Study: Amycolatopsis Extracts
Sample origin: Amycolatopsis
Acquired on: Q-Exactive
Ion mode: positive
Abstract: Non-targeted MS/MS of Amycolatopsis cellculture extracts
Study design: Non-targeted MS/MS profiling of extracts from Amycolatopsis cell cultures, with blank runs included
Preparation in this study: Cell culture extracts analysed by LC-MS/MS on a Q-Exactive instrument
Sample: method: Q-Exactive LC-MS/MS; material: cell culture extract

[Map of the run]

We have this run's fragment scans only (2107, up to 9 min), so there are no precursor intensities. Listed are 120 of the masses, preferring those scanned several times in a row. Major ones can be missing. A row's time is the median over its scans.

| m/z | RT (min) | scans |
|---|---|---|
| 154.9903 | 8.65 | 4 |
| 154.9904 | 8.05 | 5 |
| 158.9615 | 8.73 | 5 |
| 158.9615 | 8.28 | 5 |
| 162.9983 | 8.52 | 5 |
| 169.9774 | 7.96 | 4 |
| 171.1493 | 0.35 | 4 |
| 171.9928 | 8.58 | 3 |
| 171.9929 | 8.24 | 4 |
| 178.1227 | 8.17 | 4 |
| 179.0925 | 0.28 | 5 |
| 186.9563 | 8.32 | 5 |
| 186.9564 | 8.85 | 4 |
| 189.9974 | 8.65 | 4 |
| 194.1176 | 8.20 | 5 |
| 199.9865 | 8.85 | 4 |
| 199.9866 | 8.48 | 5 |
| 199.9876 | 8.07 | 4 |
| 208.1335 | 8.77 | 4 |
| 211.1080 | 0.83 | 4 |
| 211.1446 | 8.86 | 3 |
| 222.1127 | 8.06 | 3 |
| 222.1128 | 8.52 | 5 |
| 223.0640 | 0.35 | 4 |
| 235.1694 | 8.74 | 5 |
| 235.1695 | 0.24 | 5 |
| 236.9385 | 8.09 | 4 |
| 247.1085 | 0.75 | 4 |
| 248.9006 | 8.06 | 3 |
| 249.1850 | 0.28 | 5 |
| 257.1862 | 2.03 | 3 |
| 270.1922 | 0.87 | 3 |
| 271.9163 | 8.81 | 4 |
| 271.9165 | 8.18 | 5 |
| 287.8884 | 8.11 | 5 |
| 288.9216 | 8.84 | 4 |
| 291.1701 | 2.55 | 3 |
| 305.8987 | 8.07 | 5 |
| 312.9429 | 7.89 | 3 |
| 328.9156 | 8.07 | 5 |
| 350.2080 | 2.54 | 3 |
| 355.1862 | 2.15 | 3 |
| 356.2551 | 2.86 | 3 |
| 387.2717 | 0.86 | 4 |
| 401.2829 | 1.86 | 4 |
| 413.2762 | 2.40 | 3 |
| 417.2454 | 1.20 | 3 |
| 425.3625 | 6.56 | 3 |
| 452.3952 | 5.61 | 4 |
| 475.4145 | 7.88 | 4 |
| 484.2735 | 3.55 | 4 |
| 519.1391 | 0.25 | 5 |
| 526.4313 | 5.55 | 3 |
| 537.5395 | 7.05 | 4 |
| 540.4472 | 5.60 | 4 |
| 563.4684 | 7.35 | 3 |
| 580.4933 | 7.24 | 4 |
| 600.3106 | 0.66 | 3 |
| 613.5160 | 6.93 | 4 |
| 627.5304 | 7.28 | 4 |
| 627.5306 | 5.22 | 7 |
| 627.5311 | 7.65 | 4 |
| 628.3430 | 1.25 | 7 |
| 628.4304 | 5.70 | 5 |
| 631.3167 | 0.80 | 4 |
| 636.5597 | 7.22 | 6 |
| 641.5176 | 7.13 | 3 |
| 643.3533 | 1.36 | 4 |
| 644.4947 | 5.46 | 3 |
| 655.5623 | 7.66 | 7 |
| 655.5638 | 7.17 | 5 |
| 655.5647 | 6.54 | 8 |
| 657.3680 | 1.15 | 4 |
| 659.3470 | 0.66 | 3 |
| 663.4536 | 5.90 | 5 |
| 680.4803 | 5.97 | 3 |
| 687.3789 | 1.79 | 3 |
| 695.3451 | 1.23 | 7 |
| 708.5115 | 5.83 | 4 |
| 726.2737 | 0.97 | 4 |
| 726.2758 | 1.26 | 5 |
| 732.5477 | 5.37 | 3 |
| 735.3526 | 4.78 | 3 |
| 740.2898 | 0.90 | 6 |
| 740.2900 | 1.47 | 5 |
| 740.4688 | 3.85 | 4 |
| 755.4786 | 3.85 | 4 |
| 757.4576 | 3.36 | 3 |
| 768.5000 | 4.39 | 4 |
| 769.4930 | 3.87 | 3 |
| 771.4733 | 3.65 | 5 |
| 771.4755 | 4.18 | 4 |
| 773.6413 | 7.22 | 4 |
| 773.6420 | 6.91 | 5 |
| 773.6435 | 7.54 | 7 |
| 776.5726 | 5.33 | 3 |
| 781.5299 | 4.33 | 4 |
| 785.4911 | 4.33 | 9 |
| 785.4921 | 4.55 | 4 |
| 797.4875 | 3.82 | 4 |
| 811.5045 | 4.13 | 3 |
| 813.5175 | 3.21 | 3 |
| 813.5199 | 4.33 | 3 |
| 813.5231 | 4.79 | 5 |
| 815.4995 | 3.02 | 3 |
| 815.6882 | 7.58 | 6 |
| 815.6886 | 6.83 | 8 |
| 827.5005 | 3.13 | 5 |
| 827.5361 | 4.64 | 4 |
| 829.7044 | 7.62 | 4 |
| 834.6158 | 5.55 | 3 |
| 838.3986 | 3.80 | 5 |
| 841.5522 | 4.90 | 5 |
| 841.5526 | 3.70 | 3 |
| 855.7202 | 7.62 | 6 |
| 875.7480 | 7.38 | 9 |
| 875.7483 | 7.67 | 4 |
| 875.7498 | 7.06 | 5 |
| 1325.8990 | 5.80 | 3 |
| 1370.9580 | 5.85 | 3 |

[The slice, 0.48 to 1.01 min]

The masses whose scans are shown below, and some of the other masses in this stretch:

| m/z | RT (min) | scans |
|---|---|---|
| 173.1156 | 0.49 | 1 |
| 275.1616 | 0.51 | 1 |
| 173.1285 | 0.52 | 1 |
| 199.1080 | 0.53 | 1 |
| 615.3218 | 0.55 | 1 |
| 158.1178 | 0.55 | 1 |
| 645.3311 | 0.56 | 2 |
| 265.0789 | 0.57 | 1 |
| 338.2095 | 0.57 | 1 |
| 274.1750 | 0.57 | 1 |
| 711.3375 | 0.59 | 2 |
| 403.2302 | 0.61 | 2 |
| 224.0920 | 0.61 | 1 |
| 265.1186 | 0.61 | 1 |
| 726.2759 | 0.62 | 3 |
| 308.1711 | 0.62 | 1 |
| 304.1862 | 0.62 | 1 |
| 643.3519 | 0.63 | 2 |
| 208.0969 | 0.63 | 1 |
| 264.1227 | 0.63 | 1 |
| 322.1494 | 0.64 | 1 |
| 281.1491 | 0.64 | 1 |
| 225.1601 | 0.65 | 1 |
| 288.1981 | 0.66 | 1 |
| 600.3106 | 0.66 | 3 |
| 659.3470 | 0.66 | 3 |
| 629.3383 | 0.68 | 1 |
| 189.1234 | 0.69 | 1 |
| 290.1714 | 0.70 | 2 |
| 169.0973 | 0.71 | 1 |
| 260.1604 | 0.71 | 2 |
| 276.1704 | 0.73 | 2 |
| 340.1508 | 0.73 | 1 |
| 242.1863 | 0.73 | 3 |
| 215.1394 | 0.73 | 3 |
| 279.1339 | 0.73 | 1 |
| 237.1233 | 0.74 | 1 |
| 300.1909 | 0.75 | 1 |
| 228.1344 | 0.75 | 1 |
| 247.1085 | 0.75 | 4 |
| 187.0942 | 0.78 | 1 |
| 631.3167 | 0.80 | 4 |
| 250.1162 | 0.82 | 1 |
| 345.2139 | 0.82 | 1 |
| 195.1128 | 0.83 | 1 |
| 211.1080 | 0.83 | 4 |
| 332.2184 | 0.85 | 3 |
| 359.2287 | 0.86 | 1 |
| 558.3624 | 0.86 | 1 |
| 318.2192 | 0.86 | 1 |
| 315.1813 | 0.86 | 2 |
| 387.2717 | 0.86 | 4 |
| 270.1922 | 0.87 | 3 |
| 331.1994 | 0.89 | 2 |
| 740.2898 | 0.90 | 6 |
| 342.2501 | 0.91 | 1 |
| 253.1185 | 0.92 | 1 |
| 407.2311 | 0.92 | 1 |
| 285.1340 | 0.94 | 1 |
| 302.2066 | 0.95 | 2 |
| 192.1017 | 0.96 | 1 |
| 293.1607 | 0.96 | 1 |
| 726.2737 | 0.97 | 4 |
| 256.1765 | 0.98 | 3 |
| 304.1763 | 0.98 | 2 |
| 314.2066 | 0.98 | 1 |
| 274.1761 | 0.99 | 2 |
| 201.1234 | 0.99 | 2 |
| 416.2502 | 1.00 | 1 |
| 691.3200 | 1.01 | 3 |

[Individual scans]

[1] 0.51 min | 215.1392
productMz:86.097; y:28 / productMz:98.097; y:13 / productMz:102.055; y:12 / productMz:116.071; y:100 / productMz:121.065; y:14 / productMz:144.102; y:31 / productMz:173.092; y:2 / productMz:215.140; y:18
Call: Ion C10H19N2O3+, likely [M+H]+ of C10H18N2O3; structure open. Confidence 0.95. Likely class: Carboxylic acids and derivatives.
Peak formulas, by exact mass: 215.140 C10H19N2O3+ (precursor); 144.102 C7H14NO2+ loss of C3H5NO; 121.065 C8H9O+; 116.071 C5H10NO2+ loss of C5H9NO; 102.055 C4H8NO2+ loss of C6H11NO; 98.097 C6H12N+ loss of C4H7NO3; 86.097 C5H12N+ loss of C5H7NO3

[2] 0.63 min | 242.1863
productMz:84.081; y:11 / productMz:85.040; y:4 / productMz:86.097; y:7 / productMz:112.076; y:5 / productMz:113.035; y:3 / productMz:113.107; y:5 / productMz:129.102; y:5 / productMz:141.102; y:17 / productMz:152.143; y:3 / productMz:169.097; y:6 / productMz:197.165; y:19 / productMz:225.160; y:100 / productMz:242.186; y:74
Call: Ion C12H24N3O2+, likely [M+H]+ of C12H23N3O2; structure open. Confidence 0.74.
Candidates for C12H23N3O2 [M+H]+, with the chance of each: 0.40 3-(4-aminobutyl)-6-(2-methylpropyl)piperazine-2,5-dione, CC(C)CC1NC(=O)C(CCCCN)NC1=O; 0.10 3-(4-aminobutyl)-6-[(2S)-butan-2-yl]piperazine-2,5-dione, CCC(C)C1NC(=O)C(CCCCN)NC1=O (in silico); 0.50 none of these
Peak formulas, by exact mass: 242.186 C12H24N3O2+ (precursor); 225.160 C12H21N2O2+ loss of NH3; 197.165 C11H21N2O+ loss of CH3NO; 169.097 C8H13N2O2+ loss of C4H11N; 141.102 C7H13N2O+ loss of C5H11NO; 129.102 C6H13N2O+ loss of C6H11NO; 113.107 C6H13N2+ loss of C6H11NO2; 112.076 C6H10NO+ loss of C6H14N2O; 86.097 C5H12N+ loss of C7H12N2O2; 84.081 C5H10N+ loss of C7H14N2O2

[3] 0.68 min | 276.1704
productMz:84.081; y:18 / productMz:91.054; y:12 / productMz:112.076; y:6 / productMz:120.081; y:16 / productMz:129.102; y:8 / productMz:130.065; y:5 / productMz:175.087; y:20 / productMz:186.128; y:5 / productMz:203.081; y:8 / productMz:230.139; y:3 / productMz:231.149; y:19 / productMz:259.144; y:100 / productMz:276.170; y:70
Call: Composition C15H22N3O2+; not identified further. Confidence 1.00. Likely class: Carboxylic acids and derivatives.
Candidates for C15H21N3O2 [M+H]+, with the chance of each: 0.41 3-(4-aminobutyl)-6-benzylpiperazine-2,5-dione, NCCCCC1NC(=O)C(Cc2ccccc2)NC1=O; 0.59 none of these
Peak formulas, by exact mass: 276.170 C15H22N3O2+ (precursor); 259.144 C15H19N2O2+ loss of NH3; 231.149 C14H19N2O+ loss of CH3NO; 203.081 C11H11N2O2+ loss of C4H11N; 186.128 C13H16N+ loss of C2H6N2O2; 175.087 C10H11N2O+ loss of C5H11NO; 130.065 C9H8N+ loss of C6H14N2O2; 129.102 C6H13N2O+ loss of C9H9NO; 120.081 C8H10N+ loss of C7H12N2O2; 112.076 C6H10NO+ loss of C9H12N2O; 91.054 C7H7+ loss of C8H15N3O2; 84.081 C5H10N+ loss of C10H12N2O2

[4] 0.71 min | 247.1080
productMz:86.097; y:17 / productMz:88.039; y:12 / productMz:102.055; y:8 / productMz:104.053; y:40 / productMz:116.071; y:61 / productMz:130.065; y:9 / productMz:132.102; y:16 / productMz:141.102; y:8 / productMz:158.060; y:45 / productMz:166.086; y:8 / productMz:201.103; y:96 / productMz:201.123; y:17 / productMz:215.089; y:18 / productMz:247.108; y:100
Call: Ion C13H15N2O3+, likely [M+H]+ of C13H14N2O3; structure open. Confidence 0.82.
Peak formulas, by exact mass: 247.108 C13H15N2O3+ (precursor); 201.103 C12H13N2O+ loss of CH2O2; 166.086 C9H12NO2+ loss of C4H3NO; 158.060 C10H8NO+ loss of C3H7NO2; 130.065 C9H8N+ loss of C4H7NO3; 116.071 C5H10NO2+ loss of C8H5NO; 102.055 C4H8NO2+ loss of C9H7NO; 88.039 C3H6NO2+ loss of C10H9NO

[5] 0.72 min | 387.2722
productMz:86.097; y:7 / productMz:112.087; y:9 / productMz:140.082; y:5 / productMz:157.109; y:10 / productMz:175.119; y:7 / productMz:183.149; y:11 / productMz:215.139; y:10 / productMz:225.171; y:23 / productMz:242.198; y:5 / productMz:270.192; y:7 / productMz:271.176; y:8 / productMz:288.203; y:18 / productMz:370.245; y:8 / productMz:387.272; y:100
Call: Ion C17H35N6O4+, likely [M+H]+ of C17H34N6O4; structure open. Confidence 0.96.
Peak formulas, by exact mass: 387.272 C17H35N6O4+ (precursor); 370.245 C17H32N5O4+ loss of NH3; 288.203 C12H26N5O3+ loss of C5H9NO; 271.176 C12H23N4O3+ loss of C5H12N2O; 270.192 C12H24N5O2+ loss of C5H11NO2; 242.198 C11H24N5O+ loss of C6H11NO3; 225.171 C11H21N4O+ loss of C6H14N2O3; 215.139 C10H19N2O3+ loss of C7H16N4O; 183.149 C10H19N2O+; 175.119 C6H15N4O2+; 157.109 C6H13N4O+; 140.082 C6H10N3O+; 112.087 C5H10N3+; 86.097 C5H12N+

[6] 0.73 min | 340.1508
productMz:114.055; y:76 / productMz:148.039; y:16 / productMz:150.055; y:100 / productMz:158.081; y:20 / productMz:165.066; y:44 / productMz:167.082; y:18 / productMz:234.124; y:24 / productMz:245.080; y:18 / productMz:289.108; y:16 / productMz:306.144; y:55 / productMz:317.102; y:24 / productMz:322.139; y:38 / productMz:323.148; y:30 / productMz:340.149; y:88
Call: Ion formula probably C15H22N3O6+. Confidence 0.58.
Peak formulas, by exact mass: 340.149 C15H22N3O6+ (precursor); 323.148 C15H21N3O5+•; 322.139 C15H20N3O5+ loss of H2O; 289.108 C14H15N3O4+•; 245.080 C14H13O4+; 234.124 C12H16N3O2+ loss of C3H6O4; 167.082 C8H11N2O2+ loss of C7H11NO4; 165.066 C8H9N2O2+ loss of C7H13NO4; 158.081 C7H12NO3+ loss of C8H10N2O3; 150.055 C8H8NO2+ loss of C7H14N2O4; 148.039 C8H6NO2+ loss of C7H16N2O4; 114.055 C5H8NO2+

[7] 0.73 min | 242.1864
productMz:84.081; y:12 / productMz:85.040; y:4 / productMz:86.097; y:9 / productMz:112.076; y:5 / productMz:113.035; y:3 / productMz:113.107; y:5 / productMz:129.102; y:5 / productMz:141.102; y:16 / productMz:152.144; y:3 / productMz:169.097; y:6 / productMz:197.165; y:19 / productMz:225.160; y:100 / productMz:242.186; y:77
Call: Ion C12H24N3O2+, likely [M+H]+ of C12H23N3O2; structure open. Confidence 0.74.
Candidates for C12H23N3O2 [M+H]+, with the chance of each: 0.40 3-(4-aminobutyl)-6-(2-methylpropyl)piperazine-2,5-dione, CC(C)CC1NC(=O)C(CCCCN)NC1=O; 0.10 3-(4-aminobutyl)-6-[(2S)-butan-2-yl]piperazine-2,5-dione, CCC(C)C1NC(=O)C(CCCCN)NC1=O (in silico); 0.50 none of these
Peak formulas, by exact mass: 242.186 C12H24N3O2+ (precursor); 225.160 C12H21N2O2+ loss of NH3; 197.165 C11H21N2O+ loss of CH3NO; 169.097 C8H13N2O2+ loss of C4H11N; 141.102 C7H13N2O+ loss of C5H11NO; 129.102 C6H13N2O+ loss of C6H11NO; 113.107 C6H13N2+ loss of C6H11NO2; 112.076 C6H10NO+ loss of C6H14N2O; 86.097 C5H12N+ loss of C7H12N2O2; 84.081 C5H10N+ loss of C7H14N2O2

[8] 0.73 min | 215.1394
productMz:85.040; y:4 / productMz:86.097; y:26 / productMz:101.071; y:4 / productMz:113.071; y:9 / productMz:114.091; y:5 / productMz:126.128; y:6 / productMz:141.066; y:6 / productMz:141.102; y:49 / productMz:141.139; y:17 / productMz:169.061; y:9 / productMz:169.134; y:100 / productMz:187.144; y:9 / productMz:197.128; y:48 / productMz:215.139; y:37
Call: Composition C10H19N2O3+; not identified further. Confidence 1.00.
Peak formulas, by exact mass: 215.139 C10H19N2O3+ (precursor); 197.128 C10H17N2O2+ loss of H2O; 187.144 C9H19N2O2+ loss of CO; 169.134 C9H17N2O+ loss of CH2O2; 141.139 C8H17N2+ loss of C2H2O3; 141.102 C7H13N2O+ loss of C3H6O2; 141.066 C6H9N2O2+ loss of C4H10O; 126.128 C8H16N+ loss of C2H3NO3; 114.091 C6H12NO+ loss of C4H7NO2; 113.071 C5H9N2O+ loss of C5H10O2; 101.071 C4H9N2O+ loss of C6H10O2; 86.097 C5H12N+ loss of C5H7NO3

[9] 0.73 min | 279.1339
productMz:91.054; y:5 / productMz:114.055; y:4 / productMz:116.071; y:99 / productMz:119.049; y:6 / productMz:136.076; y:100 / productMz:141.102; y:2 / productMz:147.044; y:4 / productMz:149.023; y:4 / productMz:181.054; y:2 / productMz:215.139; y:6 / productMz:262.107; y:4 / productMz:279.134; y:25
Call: [M+H]+ of tyrosyl-proline (C14H18N2O4); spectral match. NC(Cc1ccc(O)cc1)C(=O)N1CCCC1C(=O)O. Class: Carboxylic acids and derivatives.
Peak formulas, by exact mass: 279.134 C14H19N2O4+ (precursor); 262.107 C14H16NO4+ loss of NH3; 147.044 C9H7O2+ loss of C5H12N2O2; 136.076 C8H10NO+ tyrosine immonium; 119.049 C8H7O+ loss of C6H12N2O3; 116.071 C5H10NO2+ from *N1CCCC1C(=O)O; 114.055 C5H8NO2+ from *N1CCCC1C(=O)O; 91.054 C7H7+ benzyl/tropylium

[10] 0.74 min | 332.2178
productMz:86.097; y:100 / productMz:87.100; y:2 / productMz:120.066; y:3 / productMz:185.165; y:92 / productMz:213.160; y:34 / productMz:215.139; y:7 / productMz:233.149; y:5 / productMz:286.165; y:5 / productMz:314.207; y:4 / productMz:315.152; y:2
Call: Tentatively Leu-Val-Thr, CC(C)CC(N)C(=O)NC(C(=O)NC(C(=O)O)C(C)O)C(C)C or a related isomer (C15H29N3O5, [M+H]+). Confidence 0.50. Likely class: Polypeptides.
Candidates for C15H29N3O5 [M+H]+, with the chance of each: 0.09 Leu-Val-Thr, CC(C)CC(N)C(=O)NC(C(=O)NC(C(=O)O)C(C)O)C(C)C; 0.05 Val-Leu-Thr, CC(C)CC(NC(=O)C(N)C(C)C)C(=O)NC(C(=O)O)C(C)O; 0.04 Ile-Val-Thr, CCC(C)C(N)C(=O)NC(C(=O)NC(C(=O)O)C(C)O)C(C)C; 0.82 none of these
Peak formulas, by exact mass: 314.207 C15H28N3O4+ loss of H2O; 286.165 C14H24NO5+ loss of CH6N2; 233.149 C10H21N2O4+ loss of C5H9NO; 215.139 C10H19N2O3+ loss of C5H11NO2; 213.160 C11H21N2O2+ loss of C4H9NO3; 185.165 C10H21N2O+ loss of C5H9NO4; 86.097 C5H12N+

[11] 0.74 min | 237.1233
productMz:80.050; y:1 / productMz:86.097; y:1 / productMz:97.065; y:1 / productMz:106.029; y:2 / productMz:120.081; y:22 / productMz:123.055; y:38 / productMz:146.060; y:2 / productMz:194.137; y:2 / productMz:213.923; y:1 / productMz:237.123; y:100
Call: Ion formula probably C12H17N2O3+. Confidence 0.88.
Peak formulas, by exact mass: 237.123 C12H17N2O3+ (precursor); 146.060 C9H8NO+ loss of C3H9NO2; 123.055 C6H7N2O+ loss of C6H10O2; 120.081 C8H10N+ loss of C4H7NO3

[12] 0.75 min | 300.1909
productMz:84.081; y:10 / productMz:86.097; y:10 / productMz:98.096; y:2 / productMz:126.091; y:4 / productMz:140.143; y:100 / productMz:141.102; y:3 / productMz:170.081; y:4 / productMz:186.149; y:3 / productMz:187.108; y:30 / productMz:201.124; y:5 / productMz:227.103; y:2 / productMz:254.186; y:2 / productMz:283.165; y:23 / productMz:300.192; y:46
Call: Ion formula probably C14H26N3O4+. A better scan would help confirm this. Confidence 0.68.
Peak formulas, by exact mass: 300.192 C14H26N3O4+ (precursor); 283.165 C14H23N2O4+ loss of NH3; 201.124 C9H17N2O3+ loss of C5H9NO; 187.108 C8H15N2O3+ loss of C6H11NO; 170.081 C8H12NO3+ loss of C6H14N2O; 140.143 C9H18N+ loss of C5H8N2O4; 126.091 C7H12NO+ loss of C7H14N2O3; 86.097 C5H12N+; 84.081 C5H10N+

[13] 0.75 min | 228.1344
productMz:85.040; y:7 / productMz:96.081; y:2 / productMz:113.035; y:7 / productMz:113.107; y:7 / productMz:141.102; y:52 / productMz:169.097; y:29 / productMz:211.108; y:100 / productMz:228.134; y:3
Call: Ion C10H18N3O3+, likely [M+H]+ of C10H17N3O3; structure open. Confidence 0.90.
Candidates for C10H17N3O3 [M+H]+, with the chance of each: 0.39 Cordycedipeptide A, CCC(C)C1NC(=O)C(CC(N)=O)NC1=O; 0.20 CC(C)CC1NC(=O)C(CC(N)=O)NC1=O; 0.41 none of these
Peak formulas, by exact mass: 228.134 C10H18N3O3+ (precursor); 211.108 C10H15N2O3+ loss of NH3; 169.097 C8H13N2O2+ loss of C2H5NO; 141.102 C7H13N2O+ loss of C3H5NO2; 113.107 C6H13N2+ loss of C4H5NO3; 113.035 C4H5N2O2+ loss of C6H13NO; 85.040 C3H5N2O+ loss of C7H13NO2

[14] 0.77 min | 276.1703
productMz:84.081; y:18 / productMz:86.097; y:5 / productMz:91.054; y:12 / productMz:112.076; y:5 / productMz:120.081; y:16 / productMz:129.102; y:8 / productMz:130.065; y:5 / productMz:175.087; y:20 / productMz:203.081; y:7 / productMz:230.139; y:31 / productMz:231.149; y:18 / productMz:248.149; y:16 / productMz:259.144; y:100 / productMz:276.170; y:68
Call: Composition C15H22N3O2+; not identified further. Confidence 1.00.
Candidates for C15H21N3O2 [M+H]+, with the chance of each: 0.41 3-(4-aminobutyl)-6-benzylpiperazine-2,5-dione, NCCCCC1NC(=O)C(Cc2ccccc2)NC1=O; 0.59 none of these
Peak formulas, by exact mass: 276.170 C15H22N3O2+ (precursor); 259.144 C15H19N2O2+ loss of NH3; 231.149 C14H19N2O+ loss of CH3NO; 203.081 C11H11N2O2+ loss of C4H11N; 175.087 C10H11N2O+ loss of C5H11NO; 130.065 C9H8N+ loss of C6H14N2O2; 129.102 C6H13N2O+ loss of C9H9NO; 120.081 C8H10N+ loss of C7H12N2O2; 112.076 C6H10NO+ loss of C9H12N2O; 91.054 C7H7+ loss of C8H15N3O2; 86.097 C5H12N+ loss of C10H10N2O2; 84.081 C5H10N+ loss of C10H12N2O2

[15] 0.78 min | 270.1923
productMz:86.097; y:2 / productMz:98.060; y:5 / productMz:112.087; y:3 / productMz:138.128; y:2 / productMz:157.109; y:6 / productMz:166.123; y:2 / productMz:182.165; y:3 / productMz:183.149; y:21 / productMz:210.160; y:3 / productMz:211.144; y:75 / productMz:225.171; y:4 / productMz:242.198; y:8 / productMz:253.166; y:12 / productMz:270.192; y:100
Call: Composition C12H24N5O2+; not identified further. Confidence 1.00. Likely class: Carboxylic acids and derivatives.
Peak formulas, by exact mass: 270.192 C12H24N5O2+ (precursor); 253.166 C12H21N4O2+ loss of NH3; 242.198 C11H24N5O+ loss of CO; 225.171 C11H21N4O+ loss of CH3NO; 211.144 C11H19N2O2+ loss of CH5N3; 183.149 C10H19N2O+ loss of C2H5N3O; 157.109 C6H13N4O+ loss of C6H11NO; 112.087 C5H10N3+ loss of C7H14N2O2; 98.060 C5H8NO+ loss of C7H16N4O

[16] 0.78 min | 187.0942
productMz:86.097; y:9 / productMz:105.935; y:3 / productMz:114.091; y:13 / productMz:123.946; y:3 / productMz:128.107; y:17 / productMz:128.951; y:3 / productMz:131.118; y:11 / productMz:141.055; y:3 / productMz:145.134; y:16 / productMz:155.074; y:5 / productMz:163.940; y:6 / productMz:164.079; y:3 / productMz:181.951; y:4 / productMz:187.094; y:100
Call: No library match. No confident formula. Small ions: 141.055 C7H9O3+.

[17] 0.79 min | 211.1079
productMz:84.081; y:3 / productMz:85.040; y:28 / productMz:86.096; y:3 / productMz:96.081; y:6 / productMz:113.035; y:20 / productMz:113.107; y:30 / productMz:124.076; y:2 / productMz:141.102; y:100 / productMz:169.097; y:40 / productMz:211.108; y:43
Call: Composition C10H15N2O3+; not identified further. Confidence 0.94. Likely class: Carboxylic acids and derivatives.
Peak formulas, by exact mass: 211.108 C10H15N2O3+ (precursor); 169.097 C8H13N2O2+ loss of C2H2O; 141.102 C7H13N2O+ loss of C3H2O2; 113.107 C6H13N2+ loss of C4H2O3; 113.035 C4H5N2O2+ loss of C6H10O; 96.081 C6H10N+ loss of C4H5NO3; 85.040 C3H5N2O+ loss of C7H10O2

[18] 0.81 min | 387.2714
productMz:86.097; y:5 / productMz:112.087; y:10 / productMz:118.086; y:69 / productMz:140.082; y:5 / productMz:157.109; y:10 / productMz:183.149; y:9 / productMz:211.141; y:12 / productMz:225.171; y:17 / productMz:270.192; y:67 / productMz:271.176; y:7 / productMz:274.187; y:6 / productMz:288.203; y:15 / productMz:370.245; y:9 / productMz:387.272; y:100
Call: Ion C17H35N6O4+, likely [M+H]+ of C17H34N6O4; structure open. Confidence 0.92.
Peak formulas, by exact mass: 387.272 C17H35N6O4+ (precursor); 370.245 C17H32N5O4+ loss of NH3; 288.203 C12H26N5O3+ loss of C5H9NO; 274.187 C11H24N5O3+ loss of C6H11NO; 271.176 C12H23N4O3+ loss of C5H12N2O; 270.192 C12H24N5O2+ loss of C5H11NO2; 225.171 C11H21N4O+ loss of C6H14N2O3; 211.141 C6H19N4O4+ loss of C11H16N2; 183.149 C10H19N2O+; 157.109 C6H13N4O+; 140.082 C6H10N3O+; 118.086 C5H12NO2+; 112.087 C5H10N3+; 86.097 C5H12N+

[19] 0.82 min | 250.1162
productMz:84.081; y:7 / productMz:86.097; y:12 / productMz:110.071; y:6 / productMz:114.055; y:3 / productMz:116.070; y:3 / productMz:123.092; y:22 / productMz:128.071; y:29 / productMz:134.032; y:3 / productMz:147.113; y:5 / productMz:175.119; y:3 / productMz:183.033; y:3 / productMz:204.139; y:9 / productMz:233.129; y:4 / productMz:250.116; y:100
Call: Comes out with scan 13, and together they fit one molecule, C10H17N3O3, as [M+H]+ there and [M+Na]+ here. The ion is then C10H17N3NaO3+.
Peak formulas, by exact mass: 250.116 C10H17N3NaO3+ (precursor); 147.113 C6H15N2O2+ loss of C4H2NNaO; 134.032 C4H5N3NaO+ loss of C6H12O2; 128.071 C6H10NO2+ loss of C4H7N2NaO; 123.092 C7H11N2+ loss of C3H6NNaO3; 116.070 C5H10NO2+ loss of C5H7N2NaO; 114.055 C5H8NO2+ loss of C5H9N2NaO; 110.071 C5H8N3+ loss of C5H9NaO3; 86.097 C5H12N+ loss of C5H5N2NaO3; 84.081 C5H10N+ loss of C5H7N2NaO3

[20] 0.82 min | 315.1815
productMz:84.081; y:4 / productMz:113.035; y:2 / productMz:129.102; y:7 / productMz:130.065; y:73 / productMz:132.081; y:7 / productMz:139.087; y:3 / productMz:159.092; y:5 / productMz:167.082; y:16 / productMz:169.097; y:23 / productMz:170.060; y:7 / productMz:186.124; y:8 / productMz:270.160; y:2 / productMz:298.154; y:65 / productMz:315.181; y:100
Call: Ion formula probably C17H23N4O2+. Confidence 0.77.
Peak formulas, by exact mass: 315.181 C17H23N4O2+ (precursor); 298.154 C17H20N3O2+ loss of NH3; 186.124 C8H16N3O2+ loss of C9H7N; 170.060 C11H8NO+ loss of C6H15N3O; 169.097 C8H13N2O2+ loss of C9H10N2; 167.082 C8H11N2O2+ loss of C9H12N2; 159.092 C10H11N2+ loss of C7H12N2O2; 139.087 C7H11N2O+ loss of C10H12N2O; 132.081 C9H10N+ loss of C8H13N3O2; 130.065 C9H8N+ loss of C8H15N3O2; 129.102 C6H13N2O+ loss of C11H10N2O; 84.081 C5H10N+

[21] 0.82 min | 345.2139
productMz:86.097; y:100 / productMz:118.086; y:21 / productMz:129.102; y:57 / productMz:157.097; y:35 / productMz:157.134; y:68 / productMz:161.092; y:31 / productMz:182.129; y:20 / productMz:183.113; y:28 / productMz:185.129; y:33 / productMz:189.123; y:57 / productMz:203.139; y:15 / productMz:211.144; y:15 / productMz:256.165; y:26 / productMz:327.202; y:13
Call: Ion C15H29N4O5+, likely [M+H]+ of C15H28N4O5; structure open. Confidence 0.86.
Peak formulas, by exact mass: 327.202 C15H27N4O4+ loss of H2O; 256.165 C12H22N3O3+ loss of C3H7NO2; 211.144 C11H19N2O2+ loss of C4H10N2O3; 203.139 C9H19N2O3+ loss of C6H10N2O2; 189.123 C8H17N2O3+ loss of C7H12N2O2; 185.129 C9H17N2O2+ loss of C6H12N2O3; 183.113 C9H15N2O2+ loss of C6H14N2O3; 182.129 C9H16N3O+ loss of C6H13NO4; 161.092 C6H13N2O3+ loss of C9H16N2O2; 157.134 C8H17N2O+ loss of C7H12N2O4; 157.097 C7H13N2O2+ loss of C8H16N2O3; 129.102 C6H13N2O+; 118.086 C5H12NO2+; 86.097 C5H12N+

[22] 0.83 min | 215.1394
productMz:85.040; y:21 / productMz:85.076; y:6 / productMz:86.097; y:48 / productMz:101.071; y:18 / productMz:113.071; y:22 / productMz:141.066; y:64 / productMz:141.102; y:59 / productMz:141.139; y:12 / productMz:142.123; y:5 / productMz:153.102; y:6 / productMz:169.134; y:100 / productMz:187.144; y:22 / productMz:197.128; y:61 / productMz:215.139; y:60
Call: Ion C10H19N2O3+, likely [M+H]+ of C10H18N2O3; structure open. Confidence 0.94.
Candidates for C10H18N2O3 [M+H]+, with the chance of each: 0.19 CC(C)CC1NC(=O)C(C(C)O)NC1=O; 0.05 3-butan-2-yl-6-(1-hydroxyethyl)piperazine-2,5-dione, CCC(C)C1NC(=O)C(C(C)O)NC1=O (in silico); 0.76 none of these
Peak formulas, by exact mass: 215.139 C10H19N2O3+ (precursor); 197.128 C10H17N2O2+ loss of H2O; 187.144 C9H19N2O2+ loss of CO; 169.134 C9H17N2O+ loss of CH2O2; 153.102 C8H13N2O+ loss of C2H6O2; 142.123 C8H16NO+ loss of C2H3NO2; 141.139 C8H17N2+ loss of C2H2O3; 141.102 C7H13N2O+ loss of C3H6O2; 141.066 C6H9N2O2+ loss of C4H10O; 113.071 C5H9N2O+ loss of C5H10O2; 101.071 C4H9N2O+ loss of C6H10O2; 86.097 C5H12N+ loss of C5H7NO3; 85.076 C4H9N2+ loss of C6H10O3; 85.040 C3H5N2O+ loss of C7H14O2

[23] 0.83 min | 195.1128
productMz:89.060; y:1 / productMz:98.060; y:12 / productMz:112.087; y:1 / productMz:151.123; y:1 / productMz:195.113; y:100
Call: Composition C10H15N2O2+; not identified further. Confidence 0.98.
Peak formulas, by exact mass: 195.113 C10H15N2O2+ (precursor); 151.123 C9H15N2+ loss of CO2; 98.060 C5H8NO+ loss of C5H7NO

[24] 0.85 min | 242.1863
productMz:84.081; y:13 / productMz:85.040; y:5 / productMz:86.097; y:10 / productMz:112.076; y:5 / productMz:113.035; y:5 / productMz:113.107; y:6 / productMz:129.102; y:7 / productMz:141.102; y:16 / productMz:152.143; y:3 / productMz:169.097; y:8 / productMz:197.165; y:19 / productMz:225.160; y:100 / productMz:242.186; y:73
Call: Ion C12H24N3O2+, likely [M+H]+ of C12H23N3O2; structure open. Confidence 0.74.
Candidates for C12H23N3O2 [M+H]+, with the chance of each: 0.40 3-(4-aminobutyl)-6-(2-methylpropyl)piperazine-2,5-dione, CC(C)CC1NC(=O)C(CCCCN)NC1=O; 0.10 3-(4-aminobutyl)-6-[(2S)-butan-2-yl]piperazine-2,5-dione, CCC(C)C1NC(=O)C(CCCCN)NC1=O (in silico); 0.50 none of these
Peak formulas, by exact mass: 242.186 C12H24N3O2+ (precursor); 225.160 C12H21N2O2+ loss of NH3; 197.165 C11H21N2O+ loss of CH3NO; 169.097 C8H13N2O2+ loss of C4H11N; 141.102 C7H13N2O+ loss of C5H11NO; 129.102 C6H13N2O+ loss of C6H11NO; 113.107 C6H13N2+ loss of C6H11NO2; 113.035 C4H5N2O2+ loss of C8H19N; 112.076 C6H10NO+ loss of C6H14N2O; 86.097 C5H12N+ loss of C7H12N2O2; 85.040 C3H5N2O+ loss of C9H19NO; 84.081 C5H10N+ loss of C7H14N2O2

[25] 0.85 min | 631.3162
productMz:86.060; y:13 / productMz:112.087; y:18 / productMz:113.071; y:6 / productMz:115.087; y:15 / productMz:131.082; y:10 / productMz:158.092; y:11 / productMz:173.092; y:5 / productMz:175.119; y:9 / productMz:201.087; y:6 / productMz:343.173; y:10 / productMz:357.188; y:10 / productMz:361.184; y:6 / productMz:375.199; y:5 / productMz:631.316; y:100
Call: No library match. No confident formula. Small ions: 131.082 C5H11N2O2+, 115.087 C5H11N2O+, 113.071 C5H9N2O+, 86.060 C4H8NO+.

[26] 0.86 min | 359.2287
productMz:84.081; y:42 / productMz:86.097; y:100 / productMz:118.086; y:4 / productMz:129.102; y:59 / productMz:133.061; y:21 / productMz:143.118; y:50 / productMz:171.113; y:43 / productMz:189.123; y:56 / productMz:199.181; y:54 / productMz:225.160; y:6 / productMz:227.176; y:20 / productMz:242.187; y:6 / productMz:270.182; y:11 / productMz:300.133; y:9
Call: Ion C16H31N4O5+, likely [M+H]+ of C16H30N4O5; structure open. Confidence 0.96. Likely class: Polypeptides.
Peak formulas, by exact mass: 270.182 C13H24N3O3+ loss of C3H7NO2; 242.187 C12H24N3O2+ loss of C4H7NO3; 227.176 C12H23N2O2+ loss of C4H8N2O3; 225.160 C12H21N2O2+ loss of C4H10N2O3; 199.181 C11H23N2O+ loss of C5H8N2O4; 189.123 C8H17N2O3+ loss of C8H14N2O2; 171.113 C8H15N2O2+ loss of C8H16N2O3; 143.118 C7H15N2O+; 133.061 C4H9N2O3+; 129.102 C6H13N2O+; 118.086 C5H12NO2+; 86.097 C5H12N+; 84.081 C5H10N+

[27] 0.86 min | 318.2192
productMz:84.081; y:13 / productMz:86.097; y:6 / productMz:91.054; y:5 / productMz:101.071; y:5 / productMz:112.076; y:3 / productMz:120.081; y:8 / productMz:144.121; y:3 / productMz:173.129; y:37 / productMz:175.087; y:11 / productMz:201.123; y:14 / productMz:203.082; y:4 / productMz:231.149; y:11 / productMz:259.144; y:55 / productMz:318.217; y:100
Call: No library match. No confident formula. Small ions: 120.081 C8H10N+, 101.071 C4H9N2O+, 91.054 C7H7+, 86.097 C5H12N+, 84.081 C5H10N+. Often a marker: 84.081 (lysine or pipecolate immonium); isomers are possible.

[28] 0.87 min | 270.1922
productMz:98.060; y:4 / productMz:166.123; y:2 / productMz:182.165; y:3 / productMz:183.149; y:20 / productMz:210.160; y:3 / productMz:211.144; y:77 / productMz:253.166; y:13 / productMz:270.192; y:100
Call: Composition C12H24N5O2+; not identified further. Confidence 1.00. Likely class: Carboxylic acids and derivatives.
Peak formulas, by exact mass: 270.192 C12H24N5O2+ (precursor); 253.166 C12H21N4O2+ loss of NH3; 211.144 C11H19N2O2+ loss of CH5N3; 183.149 C10H19N2O+ loss of C2H5N3O; 98.060 C5H8NO+ loss of C7H16N4O

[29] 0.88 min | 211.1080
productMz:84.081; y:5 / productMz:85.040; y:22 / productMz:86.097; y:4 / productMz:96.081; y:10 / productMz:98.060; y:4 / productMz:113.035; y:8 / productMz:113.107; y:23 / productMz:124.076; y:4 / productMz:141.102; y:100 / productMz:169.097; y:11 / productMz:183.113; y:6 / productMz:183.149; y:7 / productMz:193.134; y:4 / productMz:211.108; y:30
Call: Composition C10H15N2O3+; not identified further. Possibly formed in the source. Confidence 0.96.
Peak formulas, by exact mass: 211.108 C10H15N2O3+ (precursor); 183.113 C9H15N2O2+ loss of CO; 169.097 C8H13N2O2+ loss of C2H2O; 141.102 C7H13N2O+ loss of C3H2O2; 113.107 C6H13N2+ loss of C4H2O3; 113.035 C4H5N2O2+ loss of C6H10O; 96.081 C6H10N+ loss of C4H5NO3; 85.040 C3H5N2O+ loss of C7H10O2; 84.081 C5H10N+ loss of C5H5NO3

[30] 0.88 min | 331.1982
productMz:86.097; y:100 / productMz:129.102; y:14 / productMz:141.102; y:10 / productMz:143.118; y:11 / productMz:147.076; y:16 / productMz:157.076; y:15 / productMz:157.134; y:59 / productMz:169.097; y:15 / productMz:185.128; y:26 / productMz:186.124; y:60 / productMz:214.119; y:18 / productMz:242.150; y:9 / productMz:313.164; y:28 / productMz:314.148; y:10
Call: Ion formula probably C14H27N4O5+. This ion alone may not settle the call. Confidence 0.89.
Peak formulas, by exact mass: 313.164 C14H23N3O5+•; 242.150 C11H20N3O3+ loss of C3H7NO2; 214.119 C9H16N3O3+ loss of C5H11NO2; 186.124 C8H16N3O2+ loss of C6H11NO3; 185.128 C9H17N2O2+ loss of C5H10N2O3; 169.097 C8H13N2O2+ loss of C6H14N2O3; 157.134 C8H17N2O+ loss of C6H10N2O4; 157.076 C10H9N2+; 147.076 C5H11N2O3+ loss of C9H16N2O2; 143.118 C7H15N2O+ loss of C7H12N2O4; 141.102 C7H13N2O+ loss of C7H14N2O4; 129.102 C6H13N2O+; 86.097 C5H12N+

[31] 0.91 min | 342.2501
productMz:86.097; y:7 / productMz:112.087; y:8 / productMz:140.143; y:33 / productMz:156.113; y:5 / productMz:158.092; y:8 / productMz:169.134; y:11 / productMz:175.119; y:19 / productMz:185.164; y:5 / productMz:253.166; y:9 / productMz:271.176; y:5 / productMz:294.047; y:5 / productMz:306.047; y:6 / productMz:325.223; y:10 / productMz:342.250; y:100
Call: Ion C16H32N5O3+, likely [M+H]+ of C16H31N5O3; structure open. Confidence 0.73. Likely class: Carboxylic acids and derivatives.
Peak formulas, by exact mass: 342.250 C16H32N5O3+ (precursor); 325.223 C16H29N4O3+ loss of NH3; 271.176 C12H23N4O3+ loss of C4H9N; 253.166 C12H21N4O2+ loss of C4H11NO; 175.119 C6H15N4O2+ loss of C10H17NO; 169.134 C9H17N2O+ loss of C7H15N3O2; 158.092 C6H12N3O2+ loss of C10H20N2O; 156.113 C7H14N3O+ loss of C9H18N2O2; 140.143 C9H18N+; 112.087 C5H10N3+; 86.097 C5H12N+

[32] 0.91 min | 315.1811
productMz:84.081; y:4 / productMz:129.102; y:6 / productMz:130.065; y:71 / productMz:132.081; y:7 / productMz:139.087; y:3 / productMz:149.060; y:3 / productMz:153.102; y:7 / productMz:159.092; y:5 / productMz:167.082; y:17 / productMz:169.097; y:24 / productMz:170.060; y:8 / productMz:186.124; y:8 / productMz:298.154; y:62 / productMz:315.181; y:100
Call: Ion formula probably C17H23N4O2+. Confidence 0.77.
Peak formulas, by exact mass: 315.181 C17H23N4O2+ (precursor); 298.154 C17H20N3O2+ loss of NH3; 186.124 C8H16N3O2+ loss of C9H7N; 170.060 C11H8NO+ loss of C6H15N3O; 169.097 C8H13N2O2+ loss of C9H10N2; 167.082 C8H11N2O2+ loss of C9H12N2; 159.092 C10H11N2+ loss of C7H12N2O2; 153.102 C8H13N2O+ loss of C9H10N2O; 149.060 C9H9O2+ loss of C8H14N4; 132.081 C9H10N+ loss of C8H13N3O2; 130.065 C9H8N+ loss of C8H15N3O2; 129.102 C6H13N2O+ loss of C11H10N2O; 84.081 C5H10N+

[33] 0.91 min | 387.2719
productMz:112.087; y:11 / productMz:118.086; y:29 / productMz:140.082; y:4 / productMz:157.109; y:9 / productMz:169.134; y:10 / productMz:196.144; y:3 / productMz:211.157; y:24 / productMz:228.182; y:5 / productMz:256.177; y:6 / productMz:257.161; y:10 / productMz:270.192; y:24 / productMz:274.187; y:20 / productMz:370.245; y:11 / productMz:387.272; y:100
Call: Ion C17H35N6O4+, likely [M+H]+ of C17H34N6O4; structure open. Confidence 0.99. Likely class: Polypeptides.
Peak formulas, by exact mass: 387.272 C17H35N6O4+ (precursor); 370.245 C17H32N5O4+ loss of NH3; 274.187 C11H24N5O3+ loss of C6H11NO; 270.192 C12H24N5O2+ loss of C5H11NO2; 257.161 C11H21N4O3+ loss of C6H14N2O; 256.177 C11H22N5O2+ loss of C6H13NO2; 228.182 C10H22N5O+ loss of C7H13NO3; 196.144 C10H18N3O+ loss of C7H17N3O3; 169.134 C9H17N2O+; 157.109 C6H13N4O+; 140.082 C6H10N3O+; 118.086 C5H12NO2+; 112.087 C5H10N3+

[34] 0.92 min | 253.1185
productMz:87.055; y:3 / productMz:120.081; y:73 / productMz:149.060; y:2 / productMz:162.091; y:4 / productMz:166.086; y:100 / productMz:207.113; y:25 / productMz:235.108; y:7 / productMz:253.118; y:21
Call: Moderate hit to Ser-phe, NC(CO)C(=O)NC(Cc1ccccc1)C(=O)O; C12H16N2O4 as [M+H]+. The formula is firmer than the structure.
Peak formulas, by exact mass: 253.118 C12H17N2O4+ (precursor); 235.108 C12H15N2O3+ loss of H2O; 207.113 C11H15N2O2+ loss of CH2O2; 166.086 C9H12NO2+ loss of C3H5NO2; 162.091 C10H12NO+ loss of C2H5NO3; 149.060 C9H9O2+ loss of C3H8N2O2; 120.081 C8H10N+ loss of C4H7NO4; 87.055 C3H7N2O+ loss of C9H10O3

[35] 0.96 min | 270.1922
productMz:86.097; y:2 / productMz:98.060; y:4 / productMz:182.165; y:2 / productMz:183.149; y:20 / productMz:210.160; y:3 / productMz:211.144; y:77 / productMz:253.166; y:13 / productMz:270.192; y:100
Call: Composition C12H24N5O2+; not identified further. Confidence 1.00. Likely class: Carboxylic acids and derivatives.
Peak formulas, by exact mass: 270.192 C12H24N5O2+ (precursor); 253.166 C12H21N4O2+ loss of NH3; 211.144 C11H19N2O2+ loss of CH5N3; 183.149 C10H19N2O+ loss of C2H5N3O; 98.060 C5H8NO+ loss of C7H16N4O

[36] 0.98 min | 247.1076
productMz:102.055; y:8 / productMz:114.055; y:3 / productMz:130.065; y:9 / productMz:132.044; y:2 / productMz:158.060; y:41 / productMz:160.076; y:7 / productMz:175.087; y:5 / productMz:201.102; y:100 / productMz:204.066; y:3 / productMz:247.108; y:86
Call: Ion C13H15N2O3+, likely [M+H]+ of C13H14N2O3; structure open. Confidence 0.86. Likely class: Carboxylic acids and derivatives.
Peak formulas, by exact mass: 247.108 C13H15N2O3+ (precursor); 201.102 C12H13N2O+ loss of CH2O2; 175.087 C10H11N2O+ loss of C3H4O2; 160.076 C10H10NO+ loss of C3H5NO2; 158.060 C10H8NO+ loss of C3H7NO2; 130.065 C9H8N+ loss of C4H7NO3; 102.055 C4H8NO2+ loss of C9H7NO

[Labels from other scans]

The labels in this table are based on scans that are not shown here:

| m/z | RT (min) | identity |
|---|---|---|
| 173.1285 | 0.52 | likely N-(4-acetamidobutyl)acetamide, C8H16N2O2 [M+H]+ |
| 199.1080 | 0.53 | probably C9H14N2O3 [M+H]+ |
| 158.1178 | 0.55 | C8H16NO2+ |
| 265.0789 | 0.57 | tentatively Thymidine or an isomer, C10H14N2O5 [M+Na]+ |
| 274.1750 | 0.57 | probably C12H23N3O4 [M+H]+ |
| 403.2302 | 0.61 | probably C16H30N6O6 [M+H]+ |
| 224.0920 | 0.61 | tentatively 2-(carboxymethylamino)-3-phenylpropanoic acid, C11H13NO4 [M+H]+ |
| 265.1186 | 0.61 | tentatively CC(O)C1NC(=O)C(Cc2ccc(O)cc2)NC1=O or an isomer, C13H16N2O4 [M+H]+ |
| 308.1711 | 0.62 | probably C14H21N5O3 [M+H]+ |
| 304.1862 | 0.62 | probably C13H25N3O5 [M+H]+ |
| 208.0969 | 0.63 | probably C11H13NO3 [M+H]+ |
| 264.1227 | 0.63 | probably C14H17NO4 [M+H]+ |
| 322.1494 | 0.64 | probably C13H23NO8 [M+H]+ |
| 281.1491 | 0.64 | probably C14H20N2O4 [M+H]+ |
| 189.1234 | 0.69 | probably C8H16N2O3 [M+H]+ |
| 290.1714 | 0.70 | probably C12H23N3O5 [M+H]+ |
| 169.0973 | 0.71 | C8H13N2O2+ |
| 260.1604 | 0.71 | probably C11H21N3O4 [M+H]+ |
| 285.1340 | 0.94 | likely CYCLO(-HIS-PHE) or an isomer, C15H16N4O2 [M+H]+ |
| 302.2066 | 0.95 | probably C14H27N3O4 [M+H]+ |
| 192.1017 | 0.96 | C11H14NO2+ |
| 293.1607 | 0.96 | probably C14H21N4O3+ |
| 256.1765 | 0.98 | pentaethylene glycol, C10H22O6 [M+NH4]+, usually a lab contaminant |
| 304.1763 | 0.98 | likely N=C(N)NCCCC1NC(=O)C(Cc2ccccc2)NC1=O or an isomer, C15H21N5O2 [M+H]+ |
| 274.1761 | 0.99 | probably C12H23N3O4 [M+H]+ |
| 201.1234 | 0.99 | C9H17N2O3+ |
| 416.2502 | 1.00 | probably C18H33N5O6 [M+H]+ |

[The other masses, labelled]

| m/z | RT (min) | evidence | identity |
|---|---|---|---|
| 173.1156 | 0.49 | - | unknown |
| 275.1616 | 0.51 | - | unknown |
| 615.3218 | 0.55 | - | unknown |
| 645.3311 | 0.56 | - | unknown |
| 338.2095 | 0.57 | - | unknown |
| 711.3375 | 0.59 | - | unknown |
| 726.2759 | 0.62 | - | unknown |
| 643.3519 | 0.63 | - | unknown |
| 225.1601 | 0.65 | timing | probably [M+H-NH3]+ of the molecule that gives 242.1863 (C12H23N3O2) |
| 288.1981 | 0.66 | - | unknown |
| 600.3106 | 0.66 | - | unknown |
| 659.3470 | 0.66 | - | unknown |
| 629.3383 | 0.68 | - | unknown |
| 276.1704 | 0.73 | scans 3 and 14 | C15H22N3O2+ |
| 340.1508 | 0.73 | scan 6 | tentatively C15H22N3O6+ |
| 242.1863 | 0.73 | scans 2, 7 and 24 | probably C12H23N3O2 [M+H]+ |
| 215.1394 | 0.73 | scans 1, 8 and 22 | probably C10H18N2O3 [M+H]+ |
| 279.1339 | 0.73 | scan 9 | putatively tyrosyl-proline, C14H18N2O4 [M+H]+ |
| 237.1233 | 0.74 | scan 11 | tentatively C12H17N2O3+ |
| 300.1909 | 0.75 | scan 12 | tentatively C14H26N3O4+ |
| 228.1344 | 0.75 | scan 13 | probably C10H17N3O3 [M+H]+ |
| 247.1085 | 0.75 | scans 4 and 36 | probably C13H14N2O3 [M+H]+ |
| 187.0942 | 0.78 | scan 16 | unknown |
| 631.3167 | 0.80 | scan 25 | unknown |
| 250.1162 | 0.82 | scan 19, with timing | probably [M+Na]+ of the molecule that gives 228.1344 (C10H17N3O3) |
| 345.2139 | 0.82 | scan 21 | probably C15H28N4O5 [M+H]+ |
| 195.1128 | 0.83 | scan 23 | C10H15N2O2+ |
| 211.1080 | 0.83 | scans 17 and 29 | C10H15N2O3+ |
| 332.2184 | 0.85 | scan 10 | tentatively Leu-Val-Thr or an isomer, C15H29N3O5 [M+H]+ |
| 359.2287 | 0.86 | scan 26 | probably C16H30N4O5 [M+H]+ |
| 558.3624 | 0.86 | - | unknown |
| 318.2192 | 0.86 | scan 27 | unknown |
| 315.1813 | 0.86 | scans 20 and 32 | tentatively C17H23N4O2+ |
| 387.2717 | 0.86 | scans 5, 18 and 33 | probably C17H34N6O4 [M+H]+ |
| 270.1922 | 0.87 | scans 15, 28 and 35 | C12H24N5O2+ |
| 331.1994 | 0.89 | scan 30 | tentatively C14H27N4O5+ |
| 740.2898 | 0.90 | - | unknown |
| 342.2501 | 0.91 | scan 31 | probably C16H31N5O3 [M+H]+ |
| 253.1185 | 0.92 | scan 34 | tentatively Ser-phe or an isomer, C12H16N2O4 [M+H]+ |
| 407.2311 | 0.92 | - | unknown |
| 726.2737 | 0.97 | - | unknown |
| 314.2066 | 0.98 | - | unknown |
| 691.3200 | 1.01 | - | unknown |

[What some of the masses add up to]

- At 0.73 min, 2 masses probably come from one molecule, C12H23N3O2: 242.1863 [M+H]+ and 225.1601 [M+H-NH3]+.
- At 0.75 min, 2 masses probably come from one molecule, C10H17N3O3: 228.1344 [M+H]+ and 250.1162 [M+Na]+.